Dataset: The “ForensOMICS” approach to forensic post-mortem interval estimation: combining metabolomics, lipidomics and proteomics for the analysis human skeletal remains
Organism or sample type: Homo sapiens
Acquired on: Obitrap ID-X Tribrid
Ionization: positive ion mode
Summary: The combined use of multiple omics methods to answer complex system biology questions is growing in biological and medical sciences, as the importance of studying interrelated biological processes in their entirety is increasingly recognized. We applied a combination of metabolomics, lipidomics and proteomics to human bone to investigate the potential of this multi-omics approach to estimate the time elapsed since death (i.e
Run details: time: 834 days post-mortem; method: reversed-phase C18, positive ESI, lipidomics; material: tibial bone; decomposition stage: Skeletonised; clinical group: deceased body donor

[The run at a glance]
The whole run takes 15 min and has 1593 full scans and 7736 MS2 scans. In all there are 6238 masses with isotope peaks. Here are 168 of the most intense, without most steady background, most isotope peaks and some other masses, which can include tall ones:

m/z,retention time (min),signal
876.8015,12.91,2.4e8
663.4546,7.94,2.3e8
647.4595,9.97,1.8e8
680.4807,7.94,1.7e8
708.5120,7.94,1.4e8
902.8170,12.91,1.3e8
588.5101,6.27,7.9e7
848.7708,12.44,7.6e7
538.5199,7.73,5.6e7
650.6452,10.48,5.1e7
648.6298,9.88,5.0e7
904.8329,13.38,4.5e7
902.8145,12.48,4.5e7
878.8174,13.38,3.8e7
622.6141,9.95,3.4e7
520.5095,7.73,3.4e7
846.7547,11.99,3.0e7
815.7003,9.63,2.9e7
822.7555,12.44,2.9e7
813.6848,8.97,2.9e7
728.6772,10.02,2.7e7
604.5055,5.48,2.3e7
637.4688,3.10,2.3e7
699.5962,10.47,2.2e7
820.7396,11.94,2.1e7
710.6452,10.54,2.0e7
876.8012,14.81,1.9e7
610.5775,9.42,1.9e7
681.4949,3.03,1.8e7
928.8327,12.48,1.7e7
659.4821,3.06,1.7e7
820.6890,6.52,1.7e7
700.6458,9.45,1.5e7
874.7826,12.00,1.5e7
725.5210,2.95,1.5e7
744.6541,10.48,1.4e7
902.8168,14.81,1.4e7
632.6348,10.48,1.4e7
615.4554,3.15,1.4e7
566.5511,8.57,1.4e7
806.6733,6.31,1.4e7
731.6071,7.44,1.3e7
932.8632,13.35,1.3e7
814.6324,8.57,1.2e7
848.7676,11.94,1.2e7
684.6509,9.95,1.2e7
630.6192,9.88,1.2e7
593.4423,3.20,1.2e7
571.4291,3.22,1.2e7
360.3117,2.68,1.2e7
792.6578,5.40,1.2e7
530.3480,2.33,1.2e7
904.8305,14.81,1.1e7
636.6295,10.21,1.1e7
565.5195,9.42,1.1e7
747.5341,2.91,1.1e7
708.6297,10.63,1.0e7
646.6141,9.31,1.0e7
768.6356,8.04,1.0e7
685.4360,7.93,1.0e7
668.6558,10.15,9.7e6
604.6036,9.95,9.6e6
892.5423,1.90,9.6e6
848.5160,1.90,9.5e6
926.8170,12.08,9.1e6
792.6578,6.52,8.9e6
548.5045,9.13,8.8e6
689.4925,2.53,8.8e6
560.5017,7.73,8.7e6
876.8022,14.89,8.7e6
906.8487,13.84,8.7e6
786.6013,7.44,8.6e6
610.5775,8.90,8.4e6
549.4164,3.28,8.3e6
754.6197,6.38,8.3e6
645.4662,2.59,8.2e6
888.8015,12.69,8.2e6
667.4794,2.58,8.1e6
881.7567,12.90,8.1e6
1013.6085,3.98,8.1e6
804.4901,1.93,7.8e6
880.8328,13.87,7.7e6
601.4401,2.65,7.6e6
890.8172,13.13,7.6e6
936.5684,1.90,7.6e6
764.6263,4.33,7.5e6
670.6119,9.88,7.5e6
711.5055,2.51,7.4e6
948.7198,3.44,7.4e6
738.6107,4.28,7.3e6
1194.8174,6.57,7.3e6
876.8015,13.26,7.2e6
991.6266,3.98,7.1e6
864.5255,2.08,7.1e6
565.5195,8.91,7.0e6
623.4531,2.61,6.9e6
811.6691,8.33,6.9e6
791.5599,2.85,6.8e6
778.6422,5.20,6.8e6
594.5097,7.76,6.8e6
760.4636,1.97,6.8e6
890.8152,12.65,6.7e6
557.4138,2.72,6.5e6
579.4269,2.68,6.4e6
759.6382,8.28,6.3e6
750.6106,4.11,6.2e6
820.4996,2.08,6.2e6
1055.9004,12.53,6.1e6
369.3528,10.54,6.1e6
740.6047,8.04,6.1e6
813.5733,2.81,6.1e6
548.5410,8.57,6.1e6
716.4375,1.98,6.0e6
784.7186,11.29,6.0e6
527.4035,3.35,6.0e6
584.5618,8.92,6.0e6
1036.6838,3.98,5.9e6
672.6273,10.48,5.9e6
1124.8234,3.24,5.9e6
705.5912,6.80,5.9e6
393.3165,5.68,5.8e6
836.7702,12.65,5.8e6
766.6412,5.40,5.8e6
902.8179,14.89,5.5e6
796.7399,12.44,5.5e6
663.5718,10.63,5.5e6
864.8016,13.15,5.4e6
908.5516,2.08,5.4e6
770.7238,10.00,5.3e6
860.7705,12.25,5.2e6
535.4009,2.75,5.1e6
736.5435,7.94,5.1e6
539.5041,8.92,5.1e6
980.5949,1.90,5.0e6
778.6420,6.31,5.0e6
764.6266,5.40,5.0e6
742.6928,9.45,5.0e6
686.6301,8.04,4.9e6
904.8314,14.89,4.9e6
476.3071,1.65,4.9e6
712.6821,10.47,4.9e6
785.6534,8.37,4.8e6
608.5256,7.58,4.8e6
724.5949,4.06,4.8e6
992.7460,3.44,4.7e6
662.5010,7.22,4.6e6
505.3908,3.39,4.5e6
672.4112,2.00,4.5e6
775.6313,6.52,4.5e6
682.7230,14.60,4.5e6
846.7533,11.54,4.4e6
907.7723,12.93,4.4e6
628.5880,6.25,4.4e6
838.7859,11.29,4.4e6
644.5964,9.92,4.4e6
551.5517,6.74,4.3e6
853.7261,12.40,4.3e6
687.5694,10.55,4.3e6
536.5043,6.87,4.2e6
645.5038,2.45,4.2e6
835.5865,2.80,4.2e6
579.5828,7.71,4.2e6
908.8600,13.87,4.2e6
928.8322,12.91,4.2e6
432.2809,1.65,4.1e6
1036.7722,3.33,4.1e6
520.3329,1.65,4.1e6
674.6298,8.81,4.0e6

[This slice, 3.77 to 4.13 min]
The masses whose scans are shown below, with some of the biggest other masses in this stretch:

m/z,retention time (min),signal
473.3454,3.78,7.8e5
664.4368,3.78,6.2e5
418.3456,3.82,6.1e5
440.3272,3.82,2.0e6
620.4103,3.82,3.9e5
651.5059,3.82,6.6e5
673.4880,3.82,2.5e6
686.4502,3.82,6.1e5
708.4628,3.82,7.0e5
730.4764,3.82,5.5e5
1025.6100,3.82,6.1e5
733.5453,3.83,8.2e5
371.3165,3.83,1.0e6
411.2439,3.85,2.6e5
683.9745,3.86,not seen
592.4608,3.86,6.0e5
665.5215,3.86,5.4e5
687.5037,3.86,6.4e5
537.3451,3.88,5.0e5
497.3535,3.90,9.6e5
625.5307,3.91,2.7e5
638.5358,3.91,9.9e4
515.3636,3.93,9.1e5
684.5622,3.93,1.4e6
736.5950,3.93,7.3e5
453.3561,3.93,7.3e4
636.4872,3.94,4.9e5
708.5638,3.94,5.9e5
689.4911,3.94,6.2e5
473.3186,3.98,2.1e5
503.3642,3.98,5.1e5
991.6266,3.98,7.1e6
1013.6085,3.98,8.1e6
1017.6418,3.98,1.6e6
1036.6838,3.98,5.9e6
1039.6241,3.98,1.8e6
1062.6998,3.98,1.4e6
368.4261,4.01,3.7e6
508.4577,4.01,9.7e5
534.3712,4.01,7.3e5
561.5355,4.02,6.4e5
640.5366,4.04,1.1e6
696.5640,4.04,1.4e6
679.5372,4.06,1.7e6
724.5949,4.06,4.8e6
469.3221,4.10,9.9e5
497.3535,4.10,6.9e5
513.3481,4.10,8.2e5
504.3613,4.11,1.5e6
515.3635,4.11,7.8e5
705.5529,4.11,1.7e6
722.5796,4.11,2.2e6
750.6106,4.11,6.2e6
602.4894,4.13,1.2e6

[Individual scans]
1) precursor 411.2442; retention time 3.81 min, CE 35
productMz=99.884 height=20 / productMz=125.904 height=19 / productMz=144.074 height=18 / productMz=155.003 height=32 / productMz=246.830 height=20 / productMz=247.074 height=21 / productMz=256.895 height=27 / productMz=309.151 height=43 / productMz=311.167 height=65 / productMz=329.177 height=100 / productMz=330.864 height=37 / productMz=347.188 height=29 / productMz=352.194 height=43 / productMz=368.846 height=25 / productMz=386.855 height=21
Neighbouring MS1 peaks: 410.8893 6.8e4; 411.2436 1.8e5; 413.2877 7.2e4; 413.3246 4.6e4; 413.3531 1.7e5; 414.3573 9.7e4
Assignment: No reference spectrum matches. Tentative formulas, best first: C28H31N2O+ 0.12.

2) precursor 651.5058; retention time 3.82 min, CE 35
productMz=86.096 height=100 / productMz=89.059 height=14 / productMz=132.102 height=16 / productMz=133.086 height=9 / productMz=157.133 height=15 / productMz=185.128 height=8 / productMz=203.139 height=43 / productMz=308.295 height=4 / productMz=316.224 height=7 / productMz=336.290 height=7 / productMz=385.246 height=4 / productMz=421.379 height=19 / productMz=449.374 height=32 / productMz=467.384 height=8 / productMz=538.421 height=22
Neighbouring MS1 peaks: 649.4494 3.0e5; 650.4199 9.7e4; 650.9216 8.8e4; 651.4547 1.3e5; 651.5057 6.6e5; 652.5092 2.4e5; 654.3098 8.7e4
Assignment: Tentative composition C36H67N4O6+.
Peak assignments:
- 86.096 C5H12N+
- 132.102 C6H14NO2+
- 157.133 C8H17N2O+
- 185.128 C9H17N2O2+
- 203.139 C9H19N2O3+
- 308.295 C20H38NO+
- 316.224 C15H30N3O4+
- 336.290 C21H38NO2+
- 421.379 C26H49N2O2+
- 449.374 C27H49N2O3+
- 467.384 C27H51N2O4+
- 538.421 C30H56N3O5+

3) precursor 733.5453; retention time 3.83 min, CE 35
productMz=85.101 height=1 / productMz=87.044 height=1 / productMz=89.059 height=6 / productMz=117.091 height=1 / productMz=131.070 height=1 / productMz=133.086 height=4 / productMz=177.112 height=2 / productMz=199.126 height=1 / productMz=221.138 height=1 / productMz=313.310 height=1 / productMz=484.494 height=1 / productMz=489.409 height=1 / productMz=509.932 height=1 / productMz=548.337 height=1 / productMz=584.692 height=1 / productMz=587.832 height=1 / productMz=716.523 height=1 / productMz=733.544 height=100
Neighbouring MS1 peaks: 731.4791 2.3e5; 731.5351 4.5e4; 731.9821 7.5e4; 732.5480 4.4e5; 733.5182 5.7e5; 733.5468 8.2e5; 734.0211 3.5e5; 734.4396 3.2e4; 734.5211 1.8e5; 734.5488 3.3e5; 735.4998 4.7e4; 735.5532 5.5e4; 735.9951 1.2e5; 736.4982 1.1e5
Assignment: [M+Na]+ of C38H78O11; a weak lead is CCCCCCCCCCCCCCCCCCOCCOCCOCCOCCOCCOCCOCCOCCOCCOCCO or something close to it. Likely class: Organooxygen compounds. Another ion of the same compound would help confirm this. The spectrum may be mixed.
Peak assignments:
- 85.101 C6H13+
- 87.044 C4H7O2+
- 117.091 C6H13O2+
- 131.070 C6H11O3+
- 313.310 C20H41O2+
- 733.544 precursor

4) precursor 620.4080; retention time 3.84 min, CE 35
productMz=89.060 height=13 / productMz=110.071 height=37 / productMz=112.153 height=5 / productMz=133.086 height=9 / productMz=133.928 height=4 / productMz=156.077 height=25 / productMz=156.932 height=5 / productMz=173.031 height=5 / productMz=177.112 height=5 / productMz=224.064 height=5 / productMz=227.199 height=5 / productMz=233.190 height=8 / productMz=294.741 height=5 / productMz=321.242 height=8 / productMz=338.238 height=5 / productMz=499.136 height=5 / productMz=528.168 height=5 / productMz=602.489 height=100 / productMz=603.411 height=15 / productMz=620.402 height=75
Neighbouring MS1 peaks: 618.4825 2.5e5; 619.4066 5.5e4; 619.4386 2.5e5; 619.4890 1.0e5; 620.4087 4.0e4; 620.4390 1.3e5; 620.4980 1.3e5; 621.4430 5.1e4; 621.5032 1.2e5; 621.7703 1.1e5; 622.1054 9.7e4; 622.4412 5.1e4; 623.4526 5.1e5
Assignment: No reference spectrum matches. No confident formula. Fragments with one fitting formula: 156.077 C6H10N3O2+, 110.071 C5H8N3+, 89.060 C4H9O2+. The spectrum may be mixed.

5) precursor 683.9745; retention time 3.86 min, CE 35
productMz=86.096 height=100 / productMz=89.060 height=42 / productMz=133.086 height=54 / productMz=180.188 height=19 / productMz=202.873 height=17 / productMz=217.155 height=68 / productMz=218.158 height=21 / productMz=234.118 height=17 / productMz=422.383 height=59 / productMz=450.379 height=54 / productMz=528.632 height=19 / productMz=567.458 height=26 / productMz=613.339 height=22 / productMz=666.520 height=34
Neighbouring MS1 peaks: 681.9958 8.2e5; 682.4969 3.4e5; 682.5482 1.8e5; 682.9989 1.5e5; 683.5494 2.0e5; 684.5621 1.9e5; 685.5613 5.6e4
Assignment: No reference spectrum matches. No confident formula. Fragments with one fitting formula: 89.060 C4H9O2+, 86.096 C5H12N+.

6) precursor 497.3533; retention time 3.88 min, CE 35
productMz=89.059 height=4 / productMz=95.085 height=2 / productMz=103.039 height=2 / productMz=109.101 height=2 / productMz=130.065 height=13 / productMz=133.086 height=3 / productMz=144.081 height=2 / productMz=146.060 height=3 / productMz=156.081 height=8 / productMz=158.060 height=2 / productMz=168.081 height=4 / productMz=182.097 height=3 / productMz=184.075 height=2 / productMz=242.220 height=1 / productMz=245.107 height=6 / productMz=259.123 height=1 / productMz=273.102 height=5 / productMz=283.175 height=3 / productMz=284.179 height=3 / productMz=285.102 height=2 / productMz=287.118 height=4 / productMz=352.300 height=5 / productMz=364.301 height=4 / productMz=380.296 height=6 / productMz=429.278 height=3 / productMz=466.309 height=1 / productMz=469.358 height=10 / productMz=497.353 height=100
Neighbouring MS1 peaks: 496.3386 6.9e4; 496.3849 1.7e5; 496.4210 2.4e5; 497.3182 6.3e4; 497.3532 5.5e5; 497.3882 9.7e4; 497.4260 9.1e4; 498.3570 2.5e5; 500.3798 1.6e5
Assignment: Tentative composition C34H45N2O+. Another ion of the same compound would help confirm this.
Peak assignments:
- 95.085 C7H11+
- 109.101 C8H13+
- 130.065 C9H8N+
- 144.081 C10H10N+
- 146.060 C9H8NO+
- 156.081 C11H10N+
- 158.060 C10H8NO+
- 168.081 C12H10N+
- 182.097 C13H12N+
- 184.075 C12H10NO+
- 245.107 C17H13N2+
- 259.123 C18H15N2+
- 273.102 C18H13N2O+
- 285.102 C19H13N2O+
- 287.118 C19H15N2O+
- 352.300 C25H38N+
- 364.301 C26H38N+
- 466.309 C33H40NO+ loss of CH5N
- 469.358 C33H45N2+ loss of CO
- 497.353 precursor

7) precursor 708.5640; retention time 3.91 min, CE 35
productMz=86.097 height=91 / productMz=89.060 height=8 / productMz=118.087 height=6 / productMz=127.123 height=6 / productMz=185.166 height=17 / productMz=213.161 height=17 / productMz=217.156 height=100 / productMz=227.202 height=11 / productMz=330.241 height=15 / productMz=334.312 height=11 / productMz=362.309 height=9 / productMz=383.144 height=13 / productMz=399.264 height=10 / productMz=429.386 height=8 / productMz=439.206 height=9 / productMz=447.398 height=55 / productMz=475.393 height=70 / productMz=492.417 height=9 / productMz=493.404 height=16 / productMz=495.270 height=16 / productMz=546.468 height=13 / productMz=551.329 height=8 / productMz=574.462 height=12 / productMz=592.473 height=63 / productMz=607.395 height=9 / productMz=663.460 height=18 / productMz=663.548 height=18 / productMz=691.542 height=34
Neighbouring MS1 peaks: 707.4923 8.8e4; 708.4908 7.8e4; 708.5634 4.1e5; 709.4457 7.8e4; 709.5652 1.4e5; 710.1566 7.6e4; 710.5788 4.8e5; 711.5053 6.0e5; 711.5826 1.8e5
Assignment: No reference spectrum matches. No confident formula. Fragments with one fitting formula: 127.123 C7H15N2+, 118.087 C5H12NO2+, 89.060 C4H9O2+, 86.097 C5H12N+.

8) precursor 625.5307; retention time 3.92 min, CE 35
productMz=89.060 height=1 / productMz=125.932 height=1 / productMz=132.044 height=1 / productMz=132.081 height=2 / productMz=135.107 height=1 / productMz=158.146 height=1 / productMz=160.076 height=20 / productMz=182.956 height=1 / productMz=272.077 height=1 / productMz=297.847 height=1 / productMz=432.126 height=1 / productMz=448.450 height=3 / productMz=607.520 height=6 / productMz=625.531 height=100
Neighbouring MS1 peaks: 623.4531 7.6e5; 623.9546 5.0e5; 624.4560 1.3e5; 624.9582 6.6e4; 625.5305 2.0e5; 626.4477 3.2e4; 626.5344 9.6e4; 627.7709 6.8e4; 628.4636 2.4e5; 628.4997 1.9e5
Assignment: Level 4: C40H68N2O3 | [M+H]+.
Peak assignments:
- 132.044 C8H6NO+
- 132.081 C9H10N+
- 160.076 C10H10NO+
- 448.450 C30H58NO+
- 607.520 C40H67N2O2+ loss of H2O
- 625.531 precursor

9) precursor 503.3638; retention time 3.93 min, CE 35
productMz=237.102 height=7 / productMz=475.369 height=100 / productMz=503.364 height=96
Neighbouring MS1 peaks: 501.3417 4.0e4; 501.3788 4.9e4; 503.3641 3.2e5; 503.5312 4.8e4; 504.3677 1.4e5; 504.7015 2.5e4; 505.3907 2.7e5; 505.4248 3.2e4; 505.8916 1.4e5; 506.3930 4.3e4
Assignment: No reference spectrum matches. Tentative formulas, best first: C33H47N2O2+ 0.84. If right, neutral C33H46N2O2, [M+H]+. If C33H47N2O2+: fragment formulas: 475.369 C32H47N2O+, 237.102 C15H13N2O+. Losses from the precursor: CO to 475.369.

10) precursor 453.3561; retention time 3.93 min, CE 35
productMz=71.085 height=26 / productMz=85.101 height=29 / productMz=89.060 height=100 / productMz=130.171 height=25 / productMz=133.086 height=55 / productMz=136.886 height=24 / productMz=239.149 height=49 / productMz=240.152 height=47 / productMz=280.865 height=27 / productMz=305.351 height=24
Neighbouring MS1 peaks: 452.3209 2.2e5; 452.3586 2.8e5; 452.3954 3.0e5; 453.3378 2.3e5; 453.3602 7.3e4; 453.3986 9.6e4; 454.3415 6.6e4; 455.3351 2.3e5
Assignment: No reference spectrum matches. No confident formula. Fragments with one fitting formula: 89.060 C4H9O2+, 85.101 C6H13+, 71.085 C5H11+. The spectrum may be mixed.

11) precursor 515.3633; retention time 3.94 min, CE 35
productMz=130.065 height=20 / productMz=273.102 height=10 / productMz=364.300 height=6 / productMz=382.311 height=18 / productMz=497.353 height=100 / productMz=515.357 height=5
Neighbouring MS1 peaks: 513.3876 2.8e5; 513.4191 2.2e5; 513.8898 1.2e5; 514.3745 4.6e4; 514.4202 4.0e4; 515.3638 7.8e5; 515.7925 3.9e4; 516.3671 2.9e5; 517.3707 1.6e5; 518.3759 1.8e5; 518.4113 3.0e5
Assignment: Ion C34H47N2O2+, likely [M+H]+ of C34H46N2O2; structure open.
Peak assignments:
- 130.065 C9H8N+
- 273.102 C18H13N2O+
- 364.300 C26H38N+
- 382.311 C26H40NO+
- 497.353 C34H45N2O+ loss of H2O
- 515.357 precursor

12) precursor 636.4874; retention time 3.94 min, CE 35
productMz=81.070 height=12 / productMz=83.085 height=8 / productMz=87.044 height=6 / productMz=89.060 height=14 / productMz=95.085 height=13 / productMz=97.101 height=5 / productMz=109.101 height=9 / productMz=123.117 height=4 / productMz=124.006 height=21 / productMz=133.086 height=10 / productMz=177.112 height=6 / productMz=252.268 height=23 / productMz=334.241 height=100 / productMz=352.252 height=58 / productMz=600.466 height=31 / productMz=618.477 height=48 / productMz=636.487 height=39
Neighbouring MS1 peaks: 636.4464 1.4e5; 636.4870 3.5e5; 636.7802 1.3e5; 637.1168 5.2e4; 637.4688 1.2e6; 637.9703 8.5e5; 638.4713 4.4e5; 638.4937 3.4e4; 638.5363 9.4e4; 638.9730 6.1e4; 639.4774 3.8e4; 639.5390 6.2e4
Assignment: Tentative composition C34H70NO7S+. Another ion of the same compound would help confirm this.
Peak assignments:
- 81.070 C6H9+
- 83.085 C6H11+
- 87.044 C4H7O2+
- 95.085 C7H11+
- 97.101 C7H13+
- 109.101 C8H13+
- 123.117 C9H15+
- 124.006 C2H6NO3S+
- 252.268 C17H34N+
- 334.241 C17H36NO3S+
- 352.252 C17H38NO4S+
- 600.466 C34H66NO5S+ loss of 2 H2O
- 618.477 C34H68NO6S+ loss of H2O
- 636.487 precursor

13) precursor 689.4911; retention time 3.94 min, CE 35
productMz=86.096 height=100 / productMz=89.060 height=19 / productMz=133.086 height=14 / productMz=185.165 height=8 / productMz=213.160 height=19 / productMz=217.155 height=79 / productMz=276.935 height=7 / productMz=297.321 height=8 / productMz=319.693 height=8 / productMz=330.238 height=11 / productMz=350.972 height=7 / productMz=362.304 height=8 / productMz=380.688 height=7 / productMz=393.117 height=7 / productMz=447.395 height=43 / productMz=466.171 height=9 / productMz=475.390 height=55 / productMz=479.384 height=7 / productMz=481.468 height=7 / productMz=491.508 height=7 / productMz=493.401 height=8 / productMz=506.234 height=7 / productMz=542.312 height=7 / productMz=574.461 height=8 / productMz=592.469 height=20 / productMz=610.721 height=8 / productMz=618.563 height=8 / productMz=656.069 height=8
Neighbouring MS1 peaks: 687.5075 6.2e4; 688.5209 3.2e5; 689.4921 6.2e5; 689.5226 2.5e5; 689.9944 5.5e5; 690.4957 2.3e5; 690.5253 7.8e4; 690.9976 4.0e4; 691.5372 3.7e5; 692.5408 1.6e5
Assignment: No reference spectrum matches. No confident formula. Fragments with one fitting formula: 89.060 C4H9O2+, 86.096 C5H12N+. The spectrum may be mixed.

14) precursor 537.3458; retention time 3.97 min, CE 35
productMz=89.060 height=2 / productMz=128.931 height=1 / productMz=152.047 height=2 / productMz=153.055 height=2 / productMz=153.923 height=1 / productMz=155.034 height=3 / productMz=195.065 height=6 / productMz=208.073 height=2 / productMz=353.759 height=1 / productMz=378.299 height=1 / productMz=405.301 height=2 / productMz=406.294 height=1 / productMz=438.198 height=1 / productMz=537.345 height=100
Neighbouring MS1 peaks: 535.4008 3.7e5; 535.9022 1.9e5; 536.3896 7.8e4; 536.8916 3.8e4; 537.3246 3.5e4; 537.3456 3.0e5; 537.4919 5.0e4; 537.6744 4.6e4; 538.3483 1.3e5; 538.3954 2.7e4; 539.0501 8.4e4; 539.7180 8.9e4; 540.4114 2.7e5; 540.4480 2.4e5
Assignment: Tentative composition C34H46N2NaO2+. Another ion of the same compound would help confirm this.
Peak assignments:
- 152.047 C9H7NNa+
- 153.055 C9H8NNa+•
- 155.034 C8H6NNaO+•
- 195.065 C11H10NNaO+•
- 208.073 C12H11NNaO+
- 378.299 C24H39N2Na+•
- 405.301 C26H40NNaO+•
- 406.294 C25H39N2NaO+•
- 537.345 precursor

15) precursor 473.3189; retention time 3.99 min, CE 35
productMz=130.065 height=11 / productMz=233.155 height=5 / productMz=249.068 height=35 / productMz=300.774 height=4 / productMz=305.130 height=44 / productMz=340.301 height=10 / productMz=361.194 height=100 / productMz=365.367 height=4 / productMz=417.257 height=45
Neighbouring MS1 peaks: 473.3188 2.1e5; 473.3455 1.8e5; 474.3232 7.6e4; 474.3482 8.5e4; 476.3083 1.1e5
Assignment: Ion C29H46O3P+, likely [M+H]+ of C29H45O3P; structure open. Likely class: Benzene and substituted derivatives.
Possible structures for C29H45O3P [M+H]+ (probability):
- CC(C)(C)c1ccc(OP(C)(=O)Oc2ccc(C(C)(C)C)cc2C(C)(C)C)c(C(C)(C)C)c1, p=0.25
- bis(2,4-ditert-butylphenyl) methyl phosphite, COP(Oc1ccc(C(C)(C)C)cc1C(C)(C)C)Oc1ccc(C(C)(C)C)cc1C(C)(C)C, p=0.14
- Cc1cc(C(C)(C)C)c(OP(O)Oc2ccc(C(C)(C)C)cc2C(C)(C)C)c(C(C)(C)C)c1, p=0.11
- not listed, p=0.50
Peak assignments:
- 249.068 C13H14O3P+
- 305.130 C17H22O3P+
- 361.194 C21H30O3P+

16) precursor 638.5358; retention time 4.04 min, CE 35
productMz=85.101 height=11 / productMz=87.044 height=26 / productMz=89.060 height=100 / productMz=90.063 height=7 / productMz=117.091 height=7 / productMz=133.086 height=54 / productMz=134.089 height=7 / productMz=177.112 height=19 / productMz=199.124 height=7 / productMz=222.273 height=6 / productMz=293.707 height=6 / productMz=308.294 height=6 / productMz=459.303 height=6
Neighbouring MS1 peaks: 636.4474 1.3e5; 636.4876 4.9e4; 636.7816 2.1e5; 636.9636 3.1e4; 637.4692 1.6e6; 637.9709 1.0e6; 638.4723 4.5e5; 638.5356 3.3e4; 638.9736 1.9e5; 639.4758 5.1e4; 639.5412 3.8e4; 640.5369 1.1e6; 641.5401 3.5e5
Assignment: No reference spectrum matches. No confident formula. Fragments with one fitting formula: 117.091 C6H13O2+, 89.060 C4H9O2+, 87.044 C4H7O2+, 85.101 C6H13+. The spectrum may be mixed.

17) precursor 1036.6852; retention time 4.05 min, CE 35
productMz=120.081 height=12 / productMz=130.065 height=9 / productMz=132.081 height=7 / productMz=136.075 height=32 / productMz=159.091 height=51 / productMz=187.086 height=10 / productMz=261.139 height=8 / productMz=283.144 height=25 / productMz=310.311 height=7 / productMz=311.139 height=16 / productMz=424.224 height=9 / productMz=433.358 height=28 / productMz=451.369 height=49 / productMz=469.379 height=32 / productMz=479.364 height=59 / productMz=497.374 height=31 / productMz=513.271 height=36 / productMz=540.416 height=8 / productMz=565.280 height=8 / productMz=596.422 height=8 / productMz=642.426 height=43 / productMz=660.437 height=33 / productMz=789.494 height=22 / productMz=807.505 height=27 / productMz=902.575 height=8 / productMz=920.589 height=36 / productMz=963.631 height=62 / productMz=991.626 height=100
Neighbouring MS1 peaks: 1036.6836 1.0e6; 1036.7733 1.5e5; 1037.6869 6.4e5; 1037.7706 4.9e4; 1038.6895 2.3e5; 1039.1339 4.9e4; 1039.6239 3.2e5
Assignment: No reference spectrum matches. No confident formula. Losses from the precursor: C2H7N to 991.626. Fragments with one fitting formula: 159.091 C10H11N2+, 136.075 C8H10NO+, 132.081 C9H10N+, 130.065 C9H8N+, 120.081 C8H10N+.

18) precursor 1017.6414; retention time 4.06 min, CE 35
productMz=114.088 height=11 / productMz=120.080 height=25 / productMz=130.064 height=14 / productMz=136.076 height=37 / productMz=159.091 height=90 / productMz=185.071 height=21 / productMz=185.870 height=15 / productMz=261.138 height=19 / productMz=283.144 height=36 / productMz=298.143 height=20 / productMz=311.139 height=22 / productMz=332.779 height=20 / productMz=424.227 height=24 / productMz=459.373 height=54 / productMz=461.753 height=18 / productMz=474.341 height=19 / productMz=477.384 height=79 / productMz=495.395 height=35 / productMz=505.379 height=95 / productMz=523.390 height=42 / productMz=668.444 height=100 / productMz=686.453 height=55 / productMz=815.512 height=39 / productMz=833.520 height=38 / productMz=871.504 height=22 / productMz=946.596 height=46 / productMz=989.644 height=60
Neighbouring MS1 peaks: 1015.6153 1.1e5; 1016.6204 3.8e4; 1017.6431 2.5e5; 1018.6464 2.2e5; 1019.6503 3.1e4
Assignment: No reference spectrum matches. No confident formula. Losses from the precursor: CO to 989.644. Fragments with one fitting formula: 159.091 C10H11N2+, 136.076 C8H10NO+, 120.080 C8H10N+.

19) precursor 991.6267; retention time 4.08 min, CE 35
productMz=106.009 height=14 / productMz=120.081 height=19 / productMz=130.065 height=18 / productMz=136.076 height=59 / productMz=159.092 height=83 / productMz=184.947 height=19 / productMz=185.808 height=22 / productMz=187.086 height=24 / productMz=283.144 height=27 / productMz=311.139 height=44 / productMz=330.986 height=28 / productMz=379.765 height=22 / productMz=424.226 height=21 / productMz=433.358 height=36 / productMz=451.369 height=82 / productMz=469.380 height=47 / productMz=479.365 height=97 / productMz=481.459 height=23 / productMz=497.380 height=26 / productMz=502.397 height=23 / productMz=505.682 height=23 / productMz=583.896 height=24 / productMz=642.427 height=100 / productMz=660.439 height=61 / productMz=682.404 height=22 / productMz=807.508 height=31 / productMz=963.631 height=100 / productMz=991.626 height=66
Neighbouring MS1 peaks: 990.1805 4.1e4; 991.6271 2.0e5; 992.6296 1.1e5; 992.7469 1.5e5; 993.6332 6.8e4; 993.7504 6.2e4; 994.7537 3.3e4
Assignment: Tentative composition C58H83N6O8+.
Peak assignments:
- 120.081 C8H10N+
- 130.065 C9H8N+
- 136.076 C8H10NO+
- 159.092 C10H11N2+
- 187.086 C11H11N2O+
- 283.144 C17H19N2O2+
- 311.139 C18H19N2O3+
- 424.226 C29H30NO2+
- 433.358 C30H45N2+
- 451.369 C30H47N2O+
- 469.380 C30H49N2O2+
- 479.365 C31H47N2O2+
- 481.459 C27H57N6O+
- 502.397 C25H52N5O5+
- 642.427 C40H56N3O4+
- 807.508 C51H69NO7+•
- 963.631 C57H83N6O7+ loss of CO
- 991.626 precursor

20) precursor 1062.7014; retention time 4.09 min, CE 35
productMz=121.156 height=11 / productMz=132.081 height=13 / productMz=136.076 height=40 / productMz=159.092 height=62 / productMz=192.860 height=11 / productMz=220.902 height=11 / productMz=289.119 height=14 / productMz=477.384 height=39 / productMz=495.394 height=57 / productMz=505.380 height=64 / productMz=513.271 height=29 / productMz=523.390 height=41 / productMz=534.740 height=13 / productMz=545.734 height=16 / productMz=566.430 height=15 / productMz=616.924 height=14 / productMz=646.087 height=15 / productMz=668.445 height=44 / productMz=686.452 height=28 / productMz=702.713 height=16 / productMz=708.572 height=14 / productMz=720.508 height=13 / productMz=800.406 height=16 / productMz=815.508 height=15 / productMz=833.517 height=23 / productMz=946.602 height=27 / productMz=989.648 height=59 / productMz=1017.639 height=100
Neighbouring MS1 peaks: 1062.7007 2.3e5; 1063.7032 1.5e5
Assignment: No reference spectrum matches. No confident formula. Fragments with one fitting formula: 159.092 C10H11N2+, 136.076 C8H10NO+, 132.081 C9H10N+.

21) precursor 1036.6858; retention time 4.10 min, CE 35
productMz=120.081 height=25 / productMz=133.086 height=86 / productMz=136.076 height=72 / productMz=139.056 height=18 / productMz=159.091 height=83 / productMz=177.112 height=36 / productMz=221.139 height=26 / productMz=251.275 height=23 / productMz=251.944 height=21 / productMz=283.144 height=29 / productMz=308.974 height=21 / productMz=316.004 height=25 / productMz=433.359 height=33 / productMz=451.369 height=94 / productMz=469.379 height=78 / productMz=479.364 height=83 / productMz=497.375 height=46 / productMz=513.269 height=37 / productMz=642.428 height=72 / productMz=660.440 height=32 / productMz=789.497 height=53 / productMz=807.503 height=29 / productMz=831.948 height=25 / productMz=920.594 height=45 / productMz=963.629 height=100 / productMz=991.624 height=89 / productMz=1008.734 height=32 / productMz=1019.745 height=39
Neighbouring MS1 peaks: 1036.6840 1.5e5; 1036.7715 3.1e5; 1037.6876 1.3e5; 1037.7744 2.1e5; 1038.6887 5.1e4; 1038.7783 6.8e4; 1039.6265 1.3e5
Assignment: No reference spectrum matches. No confident formula. Fragments with one fitting formula: 159.091 C10H11N2+, 136.076 C8H10NO+, 120.081 C8H10N+. The spectrum may be mixed.

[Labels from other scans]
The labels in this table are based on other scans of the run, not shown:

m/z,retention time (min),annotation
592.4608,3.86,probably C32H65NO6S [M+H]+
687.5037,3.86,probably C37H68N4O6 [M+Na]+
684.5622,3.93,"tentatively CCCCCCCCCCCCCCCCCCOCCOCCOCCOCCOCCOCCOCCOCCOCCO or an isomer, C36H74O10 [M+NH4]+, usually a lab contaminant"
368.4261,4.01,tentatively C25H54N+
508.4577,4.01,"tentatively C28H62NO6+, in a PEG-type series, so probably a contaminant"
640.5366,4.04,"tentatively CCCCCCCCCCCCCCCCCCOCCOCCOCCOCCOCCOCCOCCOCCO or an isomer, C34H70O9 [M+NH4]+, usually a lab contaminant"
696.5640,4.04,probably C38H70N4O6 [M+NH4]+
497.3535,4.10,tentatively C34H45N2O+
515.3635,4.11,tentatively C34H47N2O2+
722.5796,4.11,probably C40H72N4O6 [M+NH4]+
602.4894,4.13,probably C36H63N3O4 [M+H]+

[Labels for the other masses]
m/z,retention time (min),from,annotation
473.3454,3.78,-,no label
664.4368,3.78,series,"likely an ethoxylated polymer, in a series with steps of C2H4O"
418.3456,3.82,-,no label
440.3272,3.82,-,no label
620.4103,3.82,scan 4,no label
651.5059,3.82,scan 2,tentatively C36H67N4O6+
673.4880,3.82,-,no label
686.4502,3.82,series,"likely an ethoxylated polymer, in a series with steps of C2H4O"
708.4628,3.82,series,"likely an ethoxylated polymer, in a series with steps of C2H4O"
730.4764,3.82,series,"likely an ethoxylated polymer, in a series with steps of C2H4O"
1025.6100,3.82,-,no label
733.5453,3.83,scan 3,"tentatively CCCCCCCCCCCCCCCCCCOCCOCCOCCOCCOCCOCCOCCOCCOCCOCCO or an isomer, C38H78O11 [M+Na]+ (the spectrum may be mixed), usually a lab contaminant"
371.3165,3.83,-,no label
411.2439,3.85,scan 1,no label
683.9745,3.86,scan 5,no label
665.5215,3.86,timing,probably [M+H]+ of the molecule that gives 687.5037 (C37H68N4O6)
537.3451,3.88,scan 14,tentatively C34H46N2NaO2+
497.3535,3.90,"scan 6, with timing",probably [M+H-H2O]+ of the molecule that gives 515.3636 (C34H46N2O2)
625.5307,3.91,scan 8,probably C40H68N2O3 [M+H]+
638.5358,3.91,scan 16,no label
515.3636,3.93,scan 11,probably C34H46N2O2 [M+H]+
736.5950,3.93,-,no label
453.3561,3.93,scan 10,no label
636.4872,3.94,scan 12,tentatively C34H70NO7S+
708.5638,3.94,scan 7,no label
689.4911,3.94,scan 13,no label
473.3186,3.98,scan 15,probably C29H45O3P [M+H]+
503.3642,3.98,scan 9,no label
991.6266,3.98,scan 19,tentatively C58H83N6O8+
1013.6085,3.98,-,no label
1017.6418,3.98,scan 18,no label
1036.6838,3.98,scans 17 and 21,no label
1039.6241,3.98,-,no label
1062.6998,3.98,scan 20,no label
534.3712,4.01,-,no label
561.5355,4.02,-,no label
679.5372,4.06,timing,probably [M+H]+ of the molecule that gives 696.5640 (C38H70N4O6)
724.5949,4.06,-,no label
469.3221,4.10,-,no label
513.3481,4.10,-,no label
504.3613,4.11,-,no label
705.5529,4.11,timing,probably [M+H]+ of the molecule that gives 722.5796 (C40H72N4O6)
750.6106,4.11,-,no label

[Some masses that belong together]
- At 3.86 min, 2 masses probably come from one molecule, C37H68N4O6: 687.5037 [M+Na]+ and 665.5215 [M+H]+.
- At 3.93 min, 2 masses probably come from one molecule, C34H46N2O2: 515.3636 [M+H]+ and 497.3535 [M+H-H2O]+.
- At 4.04 min, 2 masses probably come from one molecule, C38H70N4O6: 696.5640 [M+NH4]+ and 679.5372 [M+H]+.
- At 4.11 min, 2 masses probably come from one molecule, C40H72N4O6: 722.5796 [M+NH4]+ and 705.5529 [M+H]+.